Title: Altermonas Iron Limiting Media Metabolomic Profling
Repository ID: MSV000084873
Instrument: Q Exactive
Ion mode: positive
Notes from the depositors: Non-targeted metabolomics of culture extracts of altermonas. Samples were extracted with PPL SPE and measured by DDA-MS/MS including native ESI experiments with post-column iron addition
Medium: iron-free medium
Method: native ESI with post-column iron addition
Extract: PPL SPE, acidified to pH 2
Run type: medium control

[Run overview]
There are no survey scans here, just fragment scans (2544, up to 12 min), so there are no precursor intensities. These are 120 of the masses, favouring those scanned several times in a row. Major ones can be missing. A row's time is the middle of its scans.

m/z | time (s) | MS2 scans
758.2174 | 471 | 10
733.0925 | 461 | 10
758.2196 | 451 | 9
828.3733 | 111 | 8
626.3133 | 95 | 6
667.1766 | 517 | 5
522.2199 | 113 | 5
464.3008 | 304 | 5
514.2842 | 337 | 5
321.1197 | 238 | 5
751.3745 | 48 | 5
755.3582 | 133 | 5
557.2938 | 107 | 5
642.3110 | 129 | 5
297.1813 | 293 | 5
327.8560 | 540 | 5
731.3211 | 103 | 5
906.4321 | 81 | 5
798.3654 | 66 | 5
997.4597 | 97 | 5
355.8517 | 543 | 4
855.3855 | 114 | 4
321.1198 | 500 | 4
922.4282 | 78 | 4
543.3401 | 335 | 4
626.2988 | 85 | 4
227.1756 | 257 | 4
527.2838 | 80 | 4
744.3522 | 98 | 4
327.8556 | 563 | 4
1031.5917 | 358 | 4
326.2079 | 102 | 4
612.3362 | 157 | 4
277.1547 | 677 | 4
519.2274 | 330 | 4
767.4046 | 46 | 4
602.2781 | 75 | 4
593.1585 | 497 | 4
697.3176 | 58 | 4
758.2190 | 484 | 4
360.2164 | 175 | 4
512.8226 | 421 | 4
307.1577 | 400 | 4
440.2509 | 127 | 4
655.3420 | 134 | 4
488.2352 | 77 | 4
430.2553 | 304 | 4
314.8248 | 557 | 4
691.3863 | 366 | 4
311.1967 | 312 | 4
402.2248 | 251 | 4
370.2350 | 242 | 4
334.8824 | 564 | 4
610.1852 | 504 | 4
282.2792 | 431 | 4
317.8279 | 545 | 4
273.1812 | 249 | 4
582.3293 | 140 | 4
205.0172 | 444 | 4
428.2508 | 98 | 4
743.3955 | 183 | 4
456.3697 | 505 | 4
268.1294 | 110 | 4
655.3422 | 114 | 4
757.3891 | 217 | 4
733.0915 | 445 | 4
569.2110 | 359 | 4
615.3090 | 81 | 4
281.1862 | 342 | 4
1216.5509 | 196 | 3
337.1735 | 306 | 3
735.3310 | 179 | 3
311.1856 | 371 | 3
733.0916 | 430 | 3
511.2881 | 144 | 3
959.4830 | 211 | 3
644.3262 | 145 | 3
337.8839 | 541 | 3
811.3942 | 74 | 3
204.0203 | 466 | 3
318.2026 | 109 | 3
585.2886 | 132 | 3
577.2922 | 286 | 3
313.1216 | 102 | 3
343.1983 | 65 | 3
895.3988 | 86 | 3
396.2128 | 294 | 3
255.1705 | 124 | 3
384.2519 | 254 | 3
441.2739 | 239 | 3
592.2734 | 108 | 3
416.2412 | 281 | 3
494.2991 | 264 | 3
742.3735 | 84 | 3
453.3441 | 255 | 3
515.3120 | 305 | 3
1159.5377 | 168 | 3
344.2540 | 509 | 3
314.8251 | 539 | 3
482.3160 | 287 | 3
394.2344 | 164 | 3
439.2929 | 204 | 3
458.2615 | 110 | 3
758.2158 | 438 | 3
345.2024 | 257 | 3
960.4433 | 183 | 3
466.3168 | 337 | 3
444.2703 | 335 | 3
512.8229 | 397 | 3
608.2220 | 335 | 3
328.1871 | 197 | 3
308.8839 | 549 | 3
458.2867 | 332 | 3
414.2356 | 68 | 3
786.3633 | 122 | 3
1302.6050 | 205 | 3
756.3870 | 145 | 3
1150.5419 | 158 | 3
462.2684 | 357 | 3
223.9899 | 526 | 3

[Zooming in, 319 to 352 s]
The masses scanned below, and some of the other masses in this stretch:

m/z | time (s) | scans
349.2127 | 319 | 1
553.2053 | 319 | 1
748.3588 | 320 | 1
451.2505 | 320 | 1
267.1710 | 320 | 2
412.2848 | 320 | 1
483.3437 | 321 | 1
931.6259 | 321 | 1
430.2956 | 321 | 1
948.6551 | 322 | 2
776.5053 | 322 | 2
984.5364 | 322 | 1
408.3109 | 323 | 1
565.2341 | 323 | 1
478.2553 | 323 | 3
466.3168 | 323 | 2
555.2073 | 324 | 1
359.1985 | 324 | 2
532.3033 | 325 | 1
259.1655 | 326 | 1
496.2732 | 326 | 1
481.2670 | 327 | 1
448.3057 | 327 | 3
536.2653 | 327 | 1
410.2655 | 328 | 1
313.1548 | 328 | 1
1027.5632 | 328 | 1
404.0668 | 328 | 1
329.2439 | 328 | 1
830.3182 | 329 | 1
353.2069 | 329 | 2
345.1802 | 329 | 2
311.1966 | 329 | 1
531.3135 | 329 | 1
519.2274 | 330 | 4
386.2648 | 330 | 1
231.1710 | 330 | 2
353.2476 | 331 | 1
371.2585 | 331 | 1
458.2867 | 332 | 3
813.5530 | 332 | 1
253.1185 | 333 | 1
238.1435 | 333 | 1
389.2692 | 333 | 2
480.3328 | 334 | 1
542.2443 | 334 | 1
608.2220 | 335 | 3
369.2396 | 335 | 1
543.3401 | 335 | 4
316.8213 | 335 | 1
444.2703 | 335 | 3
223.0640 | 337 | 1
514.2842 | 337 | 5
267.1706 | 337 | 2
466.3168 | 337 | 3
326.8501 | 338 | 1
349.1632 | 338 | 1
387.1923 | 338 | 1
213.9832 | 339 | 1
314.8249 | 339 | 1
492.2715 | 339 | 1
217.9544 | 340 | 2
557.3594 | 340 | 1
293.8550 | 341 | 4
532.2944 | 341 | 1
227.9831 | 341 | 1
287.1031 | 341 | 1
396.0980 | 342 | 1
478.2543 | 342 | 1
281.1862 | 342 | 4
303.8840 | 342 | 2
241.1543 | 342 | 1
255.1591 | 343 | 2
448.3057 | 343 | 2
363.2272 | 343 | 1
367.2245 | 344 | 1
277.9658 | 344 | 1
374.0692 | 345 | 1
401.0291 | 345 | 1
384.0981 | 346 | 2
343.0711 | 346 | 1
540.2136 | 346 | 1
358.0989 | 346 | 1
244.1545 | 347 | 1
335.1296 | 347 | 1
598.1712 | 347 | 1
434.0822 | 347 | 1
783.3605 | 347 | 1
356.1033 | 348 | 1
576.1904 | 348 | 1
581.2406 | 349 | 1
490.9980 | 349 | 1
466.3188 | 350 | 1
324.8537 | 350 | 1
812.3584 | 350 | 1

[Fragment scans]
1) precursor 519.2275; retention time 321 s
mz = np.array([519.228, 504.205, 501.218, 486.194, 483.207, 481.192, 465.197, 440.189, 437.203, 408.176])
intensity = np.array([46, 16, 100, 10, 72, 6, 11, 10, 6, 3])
Mass differences fit H2O to 501.218, 2 H2O to 483.207, 3 H2O to 465.197. Formula candidates: C33H31N2O4+ 0.61. The first would be C33H30N2O4 as [M+H]+. Assuming C33H31N2O4+: peaks explained: 501.218 C33H29N2O3+, 483.207 C33H27N2O2+, 465.197 C33H25N2O+, 437.203 C32H25N2+. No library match.

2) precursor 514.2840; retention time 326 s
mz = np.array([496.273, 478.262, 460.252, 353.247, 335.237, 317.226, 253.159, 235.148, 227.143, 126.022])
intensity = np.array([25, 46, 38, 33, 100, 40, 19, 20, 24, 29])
The ion is C26H44NO7S+. Confidence 1.00. Class: Steroids and steroid derivatives.
Peak assignments:
  m/z 126.022 C2H8NO3S+
  m/z 227.143 C16H19O+
  m/z 235.148 C18H19+
  m/z 253.159 C18H21O+
  m/z 317.226 C24H29+
  m/z 335.237 C24H31O+
  m/z 353.247 C24H33O2+
  m/z 460.252 C26H38NO4S+
  m/z 478.262 C26H40NO5S+
  m/z 496.273 C26H42NO6S+

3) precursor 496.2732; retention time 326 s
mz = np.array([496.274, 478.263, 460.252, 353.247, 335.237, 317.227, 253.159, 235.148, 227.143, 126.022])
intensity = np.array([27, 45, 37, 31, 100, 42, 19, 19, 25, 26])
The ion is C26H42NO6S+. Confidence 1.00. Class: Steroids and steroid derivatives.
Peak assignments:
  m/z 126.022 C2H8NO3S+
  m/z 227.143 C16H19O+
  m/z 235.148 C18H19+
  m/z 253.159 C18H21O+
  m/z 317.227 C24H29+
  m/z 335.237 C24H31O+
  m/z 353.247 C24H33O2+
  m/z 460.252 C26H38NO4S+
  m/z 478.263 C26H40NO5S+
  m/z 496.274 C26H42NO6S+ (precursor)

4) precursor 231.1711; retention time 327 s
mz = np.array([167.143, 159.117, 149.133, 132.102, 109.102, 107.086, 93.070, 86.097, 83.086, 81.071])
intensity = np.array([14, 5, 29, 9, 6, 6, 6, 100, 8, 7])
Ion C11H23N2O3+, likely [M+H]+ of C11H22N2O3; structure open. Confidence 1.00. Class: Carboxylic acids and derivatives.
Peak assignments:
  m/z 81.071 C6H9+
  m/z 83.086 C6H11+
  m/z 86.097 C5H12N+
  m/z 93.070 C7H9+
  m/z 107.086 C8H11+
  m/z 109.102 C8H13+
  m/z 132.102 C6H14NO2+

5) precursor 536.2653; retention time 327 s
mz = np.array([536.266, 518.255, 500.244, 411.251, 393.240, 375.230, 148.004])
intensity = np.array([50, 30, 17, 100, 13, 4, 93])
Likely CC(CCC(=O)NCCS(=O)(=O)O)C1CCC2C3C(O)CC4CC(=O)CCC4(C)C3CC(O)C12C or a close isomer (C26H43NO7S, [M+Na]+). Confidence 0.80. Class: Steroids and steroid derivatives.
Chance of each structure for C26H43NO7S [M+Na]+:
  CC(CCC(=O)NCCS(=O)(=O)O)C1CCC2C3C(O)CC4CC(=O)CCC4(C)C3CC(O)C12C 29%
  something else 71%
Peak assignments:
  m/z 411.251 C24H36NaO4+
  m/z 518.255 C26H41NNaO6S+
  m/z 536.266 C26H43NNaO7S+ (precursor)

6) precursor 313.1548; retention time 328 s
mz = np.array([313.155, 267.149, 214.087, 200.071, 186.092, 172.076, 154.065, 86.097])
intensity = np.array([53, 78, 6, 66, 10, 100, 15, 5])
Ion C18H21N2O3+, likely [M+H]+ of C18H20N2O3; structure open. Confidence 1.00. Class: Carboxylic acids and derivatives.
Peak assignments:
  m/z 86.097 C5H12N+
  m/z 154.065 C11H8N+
  m/z 172.076 C11H10NO+
  m/z 186.092 C12H12NO+
  m/z 200.071 C12H10NO2+
  m/z 214.087 C13H12NO2+
  m/z 267.149 C17H19N2O+
  m/z 313.155 C18H21N2O3+ (precursor)

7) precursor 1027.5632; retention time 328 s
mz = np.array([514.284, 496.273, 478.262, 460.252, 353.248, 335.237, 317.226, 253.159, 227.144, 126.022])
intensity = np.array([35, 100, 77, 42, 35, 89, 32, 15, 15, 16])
Comes out with scan 5, and together they fit one molecule, C26H43NO7S, as [M+Na]+ there and [2M+H]+ here. That would make the ion C52H87N2O14S2+.
Peak assignments:
  m/z 126.022 C2H8NO3S+
  m/z 227.144 C16H19O+
  m/z 460.252 C26H38NO4S+

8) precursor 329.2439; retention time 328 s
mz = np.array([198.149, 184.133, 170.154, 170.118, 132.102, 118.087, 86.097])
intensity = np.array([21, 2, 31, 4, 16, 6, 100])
Ion C17H33N2O4+, likely [M+H]+ of C17H32N2O4; structure open. Confidence 1.00. Class: Carboxylic acids and derivatives.
Peak assignments:
  m/z 86.097 C5H12N+
  m/z 118.087 C5H12NO2+
  m/z 132.102 C6H14NO2+
  m/z 170.118 C9H16NO2+
  m/z 170.154 C10H20NO+
  m/z 198.149 C11H20NO2+

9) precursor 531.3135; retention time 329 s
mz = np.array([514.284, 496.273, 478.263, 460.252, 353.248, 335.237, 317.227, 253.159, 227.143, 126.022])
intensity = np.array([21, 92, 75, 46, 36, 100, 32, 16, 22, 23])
Ion C26H47N2O7S+, likely [M+NH4]+ of C26H43NO7S; structure open. Confidence 0.97. Class: Steroids and steroid derivatives.
Chance of each structure for C26H43NO7S [M+NH4]+:
  7-oxo-taurodeoxycholate, CC(CCC(=O)NCCS(=O)(=O)O)C1CCC2C3C(=O)CC4CC(O)CCC4(C)C3CC(O)C12C 44%
  something else 56%
Peak assignments:
  m/z 126.022 C2H8NO3S+
  m/z 227.143 C16H19O+
  m/z 460.252 C26H38NO4S+
  m/z 478.263 C26H40NO5S+
  m/z 496.273 C26H42NO6S+
  m/z 514.284 C26H44NO7S+

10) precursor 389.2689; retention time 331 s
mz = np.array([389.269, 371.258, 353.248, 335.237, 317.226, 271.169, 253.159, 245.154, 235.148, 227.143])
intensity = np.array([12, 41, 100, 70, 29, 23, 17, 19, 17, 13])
The ion is C24H37O4+. Confidence 1.00. Class: Steroids and steroid derivatives.
Peak assignments:
  m/z 227.143 C16H19O+
  m/z 245.154 C16H21O2+
  m/z 271.169 C18H23O2+
  m/z 317.226 C24H29+
  m/z 335.237 C24H31O+
  m/z 353.248 C24H33O2+
  m/z 371.258 C24H35O3+
  m/z 389.269 C24H37O4+ (precursor)

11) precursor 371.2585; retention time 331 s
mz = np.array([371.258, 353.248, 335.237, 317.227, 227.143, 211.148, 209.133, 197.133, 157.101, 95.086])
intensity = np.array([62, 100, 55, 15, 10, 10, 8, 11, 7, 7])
The ion is C24H35O3+. Confidence 1.00. Class: Steroids and steroid derivatives.
Peak assignments:
  m/z 95.086 C7H11+
  m/z 157.101 C12H13+
  m/z 197.133 C15H17+
  m/z 209.133 C16H17+
  m/z 211.148 C16H19+
  m/z 227.143 C16H19O+
  m/z 317.227 C24H29+
  m/z 335.237 C24H31O+
  m/z 353.248 C24H33O2+
  m/z 371.258 C24H35O3+ (precursor)

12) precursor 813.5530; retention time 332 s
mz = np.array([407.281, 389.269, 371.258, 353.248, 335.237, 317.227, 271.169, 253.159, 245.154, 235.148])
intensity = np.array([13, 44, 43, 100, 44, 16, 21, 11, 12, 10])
The ion is C48H77O10+. Confidence 1.00. Class: Steroids and steroid derivatives.
Peak assignments:
  m/z 235.148 C18H19+
  m/z 245.154 C16H21O2+
  m/z 253.159 C18H21O+
  m/z 271.169 C18H23O2+
  m/z 317.227 C24H29+
  m/z 335.237 C24H31O+
  m/z 353.248 C24H33O2+
  m/z 371.258 C24H35O3+
  m/z 389.269 C24H37O4+
  m/z 407.281 C24H39O5+

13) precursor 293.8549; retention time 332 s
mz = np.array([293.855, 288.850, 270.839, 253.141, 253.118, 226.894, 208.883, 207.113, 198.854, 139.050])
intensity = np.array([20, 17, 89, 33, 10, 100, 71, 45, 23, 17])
Reads as inorganic or metal-containing ion. Confidence 0.80.

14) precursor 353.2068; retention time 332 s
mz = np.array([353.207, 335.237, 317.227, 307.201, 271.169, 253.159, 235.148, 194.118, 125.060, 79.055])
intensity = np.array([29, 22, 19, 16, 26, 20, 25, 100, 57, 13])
Ion C18H29N2O5+, likely [M+H]+ of C18H28N2O5; structure open. Confidence 0.92. Class: Carboxylic acids and derivatives.
Peak assignments:
  m/z 79.055 C6H7+
  m/z 125.060 C7H9O2+
  m/z 194.118 C11H16NO2+
  m/z 307.201 C17H27N2O3+
  m/z 353.207 C18H29N2O5+ (precursor)

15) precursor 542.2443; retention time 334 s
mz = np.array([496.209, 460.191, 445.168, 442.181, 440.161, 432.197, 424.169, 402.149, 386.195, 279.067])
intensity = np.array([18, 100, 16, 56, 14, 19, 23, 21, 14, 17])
Formula candidates: C35H32N3O3+ 0.10. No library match.

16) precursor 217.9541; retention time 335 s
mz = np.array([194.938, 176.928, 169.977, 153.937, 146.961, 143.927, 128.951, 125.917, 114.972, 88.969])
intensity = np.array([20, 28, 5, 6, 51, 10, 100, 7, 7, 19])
Reads as inorganic or metal-containing ion. Confidence 0.80.

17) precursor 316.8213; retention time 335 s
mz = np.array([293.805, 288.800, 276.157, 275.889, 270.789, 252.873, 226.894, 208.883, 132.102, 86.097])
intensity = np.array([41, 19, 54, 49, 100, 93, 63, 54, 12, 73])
Reads as inorganic or metal-containing ion. Confidence 0.80.

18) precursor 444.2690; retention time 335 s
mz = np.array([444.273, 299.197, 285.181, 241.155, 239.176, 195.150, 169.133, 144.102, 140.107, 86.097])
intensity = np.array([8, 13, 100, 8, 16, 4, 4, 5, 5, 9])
Ion C21H38N3O7+, likely [M+H]+ of C21H37N3O7; structure open. Confidence 0.86. Class: Carboxylic acids and derivatives.
Peak assignments:
  m/z 86.097 C5H12N+
  m/z 140.107 C8H14NO+
  m/z 144.102 C7H14NO2+
  m/z 169.133 C9H17N2O+
  m/z 195.150 C11H19N2O+
  m/z 239.176 C13H23N2O2+
  m/z 241.155 C12H21N2O3+
  m/z 285.181 C14H25N2O4+
  m/z 299.197 C15H27N2O4+
  m/z 444.273 C21H38N3O7+ (precursor)

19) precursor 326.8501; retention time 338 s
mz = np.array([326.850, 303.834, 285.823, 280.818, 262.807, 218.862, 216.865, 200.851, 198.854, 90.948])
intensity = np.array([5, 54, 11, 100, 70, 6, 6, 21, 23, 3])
Reads as inorganic or metal-containing ion. Confidence 0.80.

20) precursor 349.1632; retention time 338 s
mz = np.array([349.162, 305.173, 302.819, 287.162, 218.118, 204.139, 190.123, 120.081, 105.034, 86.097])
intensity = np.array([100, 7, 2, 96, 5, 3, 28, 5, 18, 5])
Ion C17H26NaO6+, likely [M+Na]+ of C17H26O6; structure open. Another ion of the same compound would help confirm this. Confidence 0.71.
Peak assignments:
  m/z 105.034 C7H5O+
  m/z 287.162 C16H24NaO3+
  m/z 305.173 C16H26NaO4+
  m/z 349.162 C17H26NaO6+ (precursor)

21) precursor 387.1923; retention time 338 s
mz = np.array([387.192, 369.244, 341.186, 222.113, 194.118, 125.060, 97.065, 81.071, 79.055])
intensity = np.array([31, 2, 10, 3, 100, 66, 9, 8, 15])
Ion C21H27N2O5+, likely [M+H]+ of C21H26N2O5; structure open. Confidence 0.92. Class: Carboxylic acids and derivatives.
Peak assignments:
  m/z 79.055 C6H7+
  m/z 81.071 C6H9+
  m/z 97.065 C6H9O+
  m/z 125.060 C7H9O2+
  m/z 194.118 C11H16NO2+
  m/z 341.186 C20H25N2O3+
  m/z 387.192 C21H27N2O5+ (precursor)

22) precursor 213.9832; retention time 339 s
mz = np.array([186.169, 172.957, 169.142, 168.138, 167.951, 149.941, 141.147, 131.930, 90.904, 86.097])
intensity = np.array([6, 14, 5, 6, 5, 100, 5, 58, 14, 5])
Reads as inorganic or metal-containing ion. Confidence 0.80.

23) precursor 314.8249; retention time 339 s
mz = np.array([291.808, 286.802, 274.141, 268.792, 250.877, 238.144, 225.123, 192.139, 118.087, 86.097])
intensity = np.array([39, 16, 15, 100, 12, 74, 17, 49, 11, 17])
Reads as inorganic or metal-containing ion. A better scan would help confirm this. Confidence 0.78.

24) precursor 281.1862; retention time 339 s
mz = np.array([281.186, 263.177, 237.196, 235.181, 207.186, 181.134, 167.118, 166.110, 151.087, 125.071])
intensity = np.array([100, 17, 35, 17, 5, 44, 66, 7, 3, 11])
The ion is C15H25N2O3+. Confidence 0.99.
Peak assignments:
  m/z 125.071 C6H9N2O+
  m/z 151.087 C8H11N2O+
  m/z 166.110 C9H14N2O+•
  m/z 167.118 C9H15N2O+
  m/z 181.134 C10H17N2O+
  m/z 207.186 C13H23N2+
  m/z 235.181 C14H23N2O+
  m/z 237.196 C14H25N2O+
  m/z 263.177 C15H23N2O2+
  m/z 281.186 C15H25N2O3+ (precursor)

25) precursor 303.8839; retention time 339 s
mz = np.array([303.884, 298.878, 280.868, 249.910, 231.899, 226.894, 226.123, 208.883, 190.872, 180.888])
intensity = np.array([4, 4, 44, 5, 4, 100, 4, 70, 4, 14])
Reads as inorganic or metal-containing ion. Confidence 0.80.

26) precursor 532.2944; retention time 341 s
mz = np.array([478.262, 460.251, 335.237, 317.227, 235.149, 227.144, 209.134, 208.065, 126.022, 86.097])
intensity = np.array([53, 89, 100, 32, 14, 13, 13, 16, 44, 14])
Ion C26H46NO8S+, likely [M+H]+ of C26H45NO8S; structure open. Confidence 0.95. Class: Steroids and steroid derivatives.
Chance of each structure for C26H45NO8S [M+H]+:
  CC(CCC(=O)NCCS(=O)(=O)O)C1CCC2C3C(O)CC4C(O)C(O)CCC4(C)C3CC(O)C12C 5%
  CC(CCC(=O)NCCS(=O)(=O)O)C1CCC2C3C(O)C(O)C4CC(O)CCC4(C)C3CC(O)C12C (in silico) 4%
  CC(CCC(=O)NCCS(=O)(=O)O)C1CCC2(O)C3C(O)CC4CC(O)CC(O)C4(C)C3CCC12C 4%
  something else 87%
Peak assignments:
  m/z 86.097 C5H12N+
  m/z 126.022 C2H8NO3S+
  m/z 208.065 C7H14NO4S+
  m/z 209.134 C16H17+
  m/z 227.144 C16H19O+
  m/z 235.149 C18H19+
  m/z 317.227 C24H29+
  m/z 335.237 C24H31O+
  m/z 460.251 C26H38NO4S+
  m/z 478.262 C26H40NO5S+

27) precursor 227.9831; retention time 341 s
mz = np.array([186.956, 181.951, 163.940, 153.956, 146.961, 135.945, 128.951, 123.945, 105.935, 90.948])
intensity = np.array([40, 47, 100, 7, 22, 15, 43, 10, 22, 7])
Reads as inorganic or metal-containing ion. Confidence 0.80.

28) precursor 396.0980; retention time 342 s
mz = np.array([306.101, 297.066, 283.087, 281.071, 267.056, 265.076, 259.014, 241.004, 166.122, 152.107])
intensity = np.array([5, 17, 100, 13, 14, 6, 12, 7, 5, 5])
Reads as iron adduct ion (FeC16H24N2O6+). Confidence 0.78.

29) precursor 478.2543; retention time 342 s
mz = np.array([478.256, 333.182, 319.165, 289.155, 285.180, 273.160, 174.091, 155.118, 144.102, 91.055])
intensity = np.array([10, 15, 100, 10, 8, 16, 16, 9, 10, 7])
Ion C24H36N3O7+, likely [M+H]+ of C24H35N3O7; structure open. Confidence 0.92. Class: Carboxylic acids and derivatives.
Peak assignments:
  m/z 91.055 C7H7+
  m/z 144.102 C7H14NO2+
  m/z 155.118 C8H15N2O+
  m/z 174.091 C11H12NO+
  m/z 273.160 C16H21N2O2+
  m/z 285.180 C14H25N2O4+
  m/z 289.155 C16H21N2O3+
  m/z 319.165 C17H23N2O4+
  m/z 333.182 C18H25N2O4+
  m/z 478.256 C24H36N3O7+ (precursor)

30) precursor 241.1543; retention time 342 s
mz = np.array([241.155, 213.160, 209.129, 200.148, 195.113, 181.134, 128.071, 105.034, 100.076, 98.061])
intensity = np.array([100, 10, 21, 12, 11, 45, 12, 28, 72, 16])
Ion C12H21N2O3+, likely [M+H]+ of C12H20N2O3; structure open. Confidence 0.83. Class: Carboxylic acids and derivatives.
Chance of each structure for C12H20N2O3 [M+H]+:
  Gallaecimonamide B, COC12CCCN1C(=O)C(CC(C)C)NC2=O 21%
  Methylcordysinin A, COC1CCC2C(=O)NC(CC(C)C)C(=O)N12 13%
  something else 66%
Peak assignments:
  m/z 98.061 C5H8NO+
  m/z 100.076 C5H10NO+
  m/z 105.034 C7H5O+
  m/z 128.071 C6H10NO2+
  m/z 181.134 C10H17N2O+
  m/z 195.113 C10H15N2O2+
  m/z 209.129 C11H17N2O2+
  m/z 213.160 C11H21N2O2+
  m/z 241.155 C12H21N2O3+ (precursor)

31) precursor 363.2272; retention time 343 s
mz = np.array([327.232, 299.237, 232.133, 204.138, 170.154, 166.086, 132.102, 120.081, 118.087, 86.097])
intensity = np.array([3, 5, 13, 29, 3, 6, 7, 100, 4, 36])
Ion C20H31N2O4+, likely [M+H]+ of C20H30N2O4; structure open. Confidence 1.00. Class: Carboxylic acids and derivatives.
Peak assignments:
  m/z 86.097 C5H12N+
  m/z 118.087 C5H12NO2+
  m/z 120.081 C8H10N+
  m/z 132.102 C6H14NO2+
  m/z 166.086 C9H12NO2+
  m/z 204.138 C13H18NO+
  m/z 232.133 C14H18NO2+

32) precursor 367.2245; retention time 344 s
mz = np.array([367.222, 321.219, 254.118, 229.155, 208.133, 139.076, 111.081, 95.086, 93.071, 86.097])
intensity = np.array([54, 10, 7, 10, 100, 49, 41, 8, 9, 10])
Ion C19H31N2O5+, likely [M+H]+ of C19H30N2O5; structure open. Confidence 0.84. Class: Carboxylic acids and derivatives.
Peak assignments:
  m/z 86.097 C5H12N+
  m/z 93.071 C7H9+
  m/z 95.086 C7H11+
  m/z 111.081 C7H11O+
  m/z 139.076 C8H11O2+
  m/z 208.133 C12H18NO2+
  m/z 229.155 C11H21N2O3+
  m/z 254.118 C16H16NO2+
  m/z 321.219 C18H29N2O3+
  m/z 367.222 C19H31N2O5+ (precursor)

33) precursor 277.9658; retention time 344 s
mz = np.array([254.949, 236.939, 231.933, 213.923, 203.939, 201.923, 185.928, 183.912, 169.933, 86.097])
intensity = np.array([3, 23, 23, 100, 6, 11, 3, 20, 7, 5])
Reads as inorganic or metal-containing ion. Confidence 0.80.

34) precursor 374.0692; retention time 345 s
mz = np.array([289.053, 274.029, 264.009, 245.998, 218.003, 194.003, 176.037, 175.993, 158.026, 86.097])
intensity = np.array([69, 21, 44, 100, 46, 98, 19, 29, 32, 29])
Reads as iron adduct ion (FeC17H20NO5+). Confidence 0.77.

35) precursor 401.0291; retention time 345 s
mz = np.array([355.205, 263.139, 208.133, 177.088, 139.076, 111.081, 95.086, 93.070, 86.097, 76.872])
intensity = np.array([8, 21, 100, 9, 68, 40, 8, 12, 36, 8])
Small ions: 111.081 C7H11O+, 95.086 C7H11+, 93.070 C7H9+, 86.097 C5H12N+. Formula: undetermined. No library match.

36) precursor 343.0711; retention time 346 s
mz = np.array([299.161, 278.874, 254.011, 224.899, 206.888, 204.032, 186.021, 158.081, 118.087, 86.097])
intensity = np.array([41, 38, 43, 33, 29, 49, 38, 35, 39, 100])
Small ions: 158.081 C7H12NO3+, 118.087 C5H12NO2+, 86.097 C5H12N+. Formula candidates: C12H15N4O6S+ 0.38. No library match.

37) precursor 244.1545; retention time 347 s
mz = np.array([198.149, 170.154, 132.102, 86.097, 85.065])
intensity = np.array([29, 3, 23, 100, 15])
The ion is C12H22NO4+. Confidence 1.00. Class: Carboxylic acids and derivatives.
Peak assignments:
  m/z 85.065 C5H9O+
  m/z 86.097 C5H12N+
  m/z 132.102 C6H14NO2+
  m/z 198.149 C11H20NO2+

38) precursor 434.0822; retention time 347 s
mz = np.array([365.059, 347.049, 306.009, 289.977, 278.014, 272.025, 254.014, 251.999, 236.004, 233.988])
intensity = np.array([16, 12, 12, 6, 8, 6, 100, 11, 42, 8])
Reads as iron adduct ion (FeC15H26N2O7S+). Confidence 0.55.

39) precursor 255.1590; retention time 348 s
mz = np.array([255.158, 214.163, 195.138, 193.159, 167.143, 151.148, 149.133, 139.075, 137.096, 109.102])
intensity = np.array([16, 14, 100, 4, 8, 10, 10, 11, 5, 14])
Ion C14H23O4+, likely [M+H]+ of C14H22O4; structure open. Confidence 0.90.
Peak assignments:
  m/z 109.102 C8H13+
  m/z 137.096 C9H13O+
  m/z 139.075 C8H11O2+
  m/z 149.133 C11H17+
  m/z 151.148 C11H19+
  m/z 167.143 C11H19O+
  m/z 195.138 C12H19O2+
  m/z 255.158 C14H23O4+ (precursor)

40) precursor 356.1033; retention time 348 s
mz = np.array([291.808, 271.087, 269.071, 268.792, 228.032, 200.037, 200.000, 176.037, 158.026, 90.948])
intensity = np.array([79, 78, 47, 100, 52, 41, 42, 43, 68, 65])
Reads as iron adduct ion (FeC14H24N2O5+). Confidence 0.79.

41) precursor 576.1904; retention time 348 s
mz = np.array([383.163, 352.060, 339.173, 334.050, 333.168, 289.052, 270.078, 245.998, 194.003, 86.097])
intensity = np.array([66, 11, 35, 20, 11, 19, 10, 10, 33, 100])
Formula candidates: C28H34NO10S+ 0.66. Assuming C28H34NO10S+: fragments: 383.163 C26H23O3+, 339.173 C25H23O+, 333.168 C23H25S+, 86.097 C5H12N+. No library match.

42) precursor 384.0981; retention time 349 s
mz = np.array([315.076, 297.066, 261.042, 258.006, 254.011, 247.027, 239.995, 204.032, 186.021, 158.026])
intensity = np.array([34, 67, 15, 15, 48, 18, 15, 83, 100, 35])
Reads as iron adduct ion (FeC15H24N2O6+). Confidence 0.78.

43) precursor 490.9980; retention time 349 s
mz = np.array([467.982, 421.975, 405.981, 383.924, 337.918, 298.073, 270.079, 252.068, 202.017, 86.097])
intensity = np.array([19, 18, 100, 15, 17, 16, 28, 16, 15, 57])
Small ions: 86.097 C5H12N+. Formula: undetermined. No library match.

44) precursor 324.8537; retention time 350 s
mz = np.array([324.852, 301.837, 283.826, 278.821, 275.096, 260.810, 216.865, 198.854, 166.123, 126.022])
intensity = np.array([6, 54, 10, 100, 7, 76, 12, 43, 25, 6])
Reads as inorganic or metal-containing ion. Confidence 0.80.

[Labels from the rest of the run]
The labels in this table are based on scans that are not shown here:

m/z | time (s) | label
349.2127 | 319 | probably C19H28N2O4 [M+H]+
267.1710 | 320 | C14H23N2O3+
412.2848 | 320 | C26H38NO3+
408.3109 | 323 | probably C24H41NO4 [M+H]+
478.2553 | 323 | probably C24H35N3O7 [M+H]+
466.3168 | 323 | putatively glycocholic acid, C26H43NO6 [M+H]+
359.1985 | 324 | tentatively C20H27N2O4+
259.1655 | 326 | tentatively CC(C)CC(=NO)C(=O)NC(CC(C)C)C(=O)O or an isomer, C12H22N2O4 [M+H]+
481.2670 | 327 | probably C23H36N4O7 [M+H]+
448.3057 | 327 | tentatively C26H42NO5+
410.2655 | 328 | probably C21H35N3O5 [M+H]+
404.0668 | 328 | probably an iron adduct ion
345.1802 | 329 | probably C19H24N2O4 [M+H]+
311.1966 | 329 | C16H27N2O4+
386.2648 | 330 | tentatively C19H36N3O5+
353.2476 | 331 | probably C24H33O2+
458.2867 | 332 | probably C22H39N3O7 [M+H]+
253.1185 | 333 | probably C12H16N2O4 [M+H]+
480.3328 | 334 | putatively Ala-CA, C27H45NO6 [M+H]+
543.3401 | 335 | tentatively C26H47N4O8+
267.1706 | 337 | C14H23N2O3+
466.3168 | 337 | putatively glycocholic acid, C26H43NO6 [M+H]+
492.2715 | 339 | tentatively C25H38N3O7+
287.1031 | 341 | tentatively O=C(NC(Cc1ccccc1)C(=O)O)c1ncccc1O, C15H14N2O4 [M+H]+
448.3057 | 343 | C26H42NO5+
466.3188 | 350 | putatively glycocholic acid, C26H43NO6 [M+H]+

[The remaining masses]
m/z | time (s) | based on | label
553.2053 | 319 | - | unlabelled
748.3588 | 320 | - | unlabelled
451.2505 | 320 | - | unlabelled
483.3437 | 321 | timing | probably [M+NH4]+ of the molecule that gives 466.3168 (putatively glycocholic acid)
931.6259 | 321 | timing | probably [2M+H]+ of the molecule that gives 466.3168 (putatively glycocholic acid)
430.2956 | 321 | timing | probably [M+H-2H2O]+ of the molecule that gives 466.3168 (putatively glycocholic acid)
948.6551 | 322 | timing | probably [2M+NH4]+ of the molecule that gives 466.3168 (putatively glycocholic acid)
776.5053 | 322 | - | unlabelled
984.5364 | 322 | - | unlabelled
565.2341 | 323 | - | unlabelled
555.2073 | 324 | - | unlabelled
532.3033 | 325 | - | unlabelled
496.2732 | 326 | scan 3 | C26H42NO6S+
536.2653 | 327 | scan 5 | likely CC(CCC(=O)NCCS(=O)(=O)O)C1CCC2C3C(O)CC4CC(=O)CCC4(C)C3CC(O)C12C or an isomer, C26H43NO7S [M+Na]+
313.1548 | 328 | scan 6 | probably C18H20N2O3 [M+H]+
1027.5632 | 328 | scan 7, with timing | probably [2M+H]+ of the molecule that gives 536.2653 (C26H43NO7S)
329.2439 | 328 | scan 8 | probably C17H32N2O4 [M+H]+
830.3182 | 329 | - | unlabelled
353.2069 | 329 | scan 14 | probably C18H28N2O5 [M+H]+
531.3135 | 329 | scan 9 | probably C26H43NO7S [M+NH4]+
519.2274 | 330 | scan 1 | unlabelled
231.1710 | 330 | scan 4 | probably C11H22N2O3 [M+H]+
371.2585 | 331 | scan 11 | C24H35O3+
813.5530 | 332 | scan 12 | C48H77O10+
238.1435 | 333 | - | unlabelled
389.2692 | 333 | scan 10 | C24H37O4+
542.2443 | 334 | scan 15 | unlabelled
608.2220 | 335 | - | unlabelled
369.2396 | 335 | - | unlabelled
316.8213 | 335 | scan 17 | probably an inorganic or metal-containing ion
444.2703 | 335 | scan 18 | probably C21H37N3O7 [M+H]+
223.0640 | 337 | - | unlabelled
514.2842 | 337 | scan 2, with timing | probably [M+H-H2O]+ of the molecule that gives 532.2944 (C26H45NO8S)
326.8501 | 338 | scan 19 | probably an inorganic or metal-containing ion
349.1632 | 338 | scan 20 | probably C17H26O6 [M+Na]+
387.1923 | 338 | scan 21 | probably C21H26N2O5 [M+H]+
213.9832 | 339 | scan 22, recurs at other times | probably an inorganic or metal-containing ion (perhaps background, or a peak's tail)
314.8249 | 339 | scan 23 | probably an inorganic or metal-containing ion
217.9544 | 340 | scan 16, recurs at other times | probably an inorganic or metal-containing ion (perhaps background, or a peak's tail)
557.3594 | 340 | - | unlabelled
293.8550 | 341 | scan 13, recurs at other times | probably an inorganic or metal-containing ion (perhaps background, or a peak's tail)
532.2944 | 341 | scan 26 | probably C26H45NO8S [M+H]+
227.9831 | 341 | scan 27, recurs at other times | probably an inorganic or metal-containing ion (perhaps background, or a peak's tail)
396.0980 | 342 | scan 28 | probably an iron adduct ion
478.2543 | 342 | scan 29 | probably C24H35N3O7 [M+H]+
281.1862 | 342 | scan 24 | C15H25N2O3+
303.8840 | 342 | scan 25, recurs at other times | probably an inorganic or metal-containing ion (perhaps background, or a peak's tail)
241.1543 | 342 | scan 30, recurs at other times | probably C12H20N2O3 [M+H]+ (perhaps background, or a peak's tail)
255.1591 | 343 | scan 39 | probably C14H22O4 [M+H]+
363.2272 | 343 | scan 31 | probably C20H30N2O4 [M+H]+
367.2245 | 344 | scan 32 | probably C19H30N2O5 [M+H]+
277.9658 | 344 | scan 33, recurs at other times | probably an inorganic or metal-containing ion (perhaps background, or a peak's tail)
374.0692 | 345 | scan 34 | probably an iron adduct ion
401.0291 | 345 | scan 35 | unlabelled
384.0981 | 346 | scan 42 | probably an iron adduct ion
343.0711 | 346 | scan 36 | unlabelled
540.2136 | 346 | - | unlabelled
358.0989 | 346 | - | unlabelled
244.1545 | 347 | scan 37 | C12H22NO4+
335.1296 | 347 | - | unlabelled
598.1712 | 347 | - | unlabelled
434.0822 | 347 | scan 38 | probably an iron adduct ion
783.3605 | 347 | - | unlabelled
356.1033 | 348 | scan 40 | probably an iron adduct ion
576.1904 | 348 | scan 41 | unlabelled
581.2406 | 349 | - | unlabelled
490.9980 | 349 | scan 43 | unlabelled
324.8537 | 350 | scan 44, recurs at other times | probably an inorganic or metal-containing ion (perhaps background, or a peak's tail)
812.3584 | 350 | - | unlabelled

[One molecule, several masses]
- At 323 s, 5 masses probably come from one molecule, putatively glycocholic acid (C26H43NO6): 466.3168 [M+H]+, 483.3437 [M+NH4]+, 430.2956 [M+H-2H2O]+, 931.6259 [2M+H]+ and 948.6551 [2M+NH4]+.
- At 327 s, 2 masses probably come from one molecule, likely CC(CCC(=O)NCCS(=O)(=O)O)C1CCC2C3C(O)CC4CC(=O)CCC4(C)C3CC(O)C12C or an isomer (C26H43NO7S): 536.2653 [M+Na]+ and 1027.5632 [2M+H]+.
- At 341 s, 2 masses probably come from one molecule, C26H45NO8S: 532.2944 [M+H]+ and 514.2842 [M+H-H2O]+.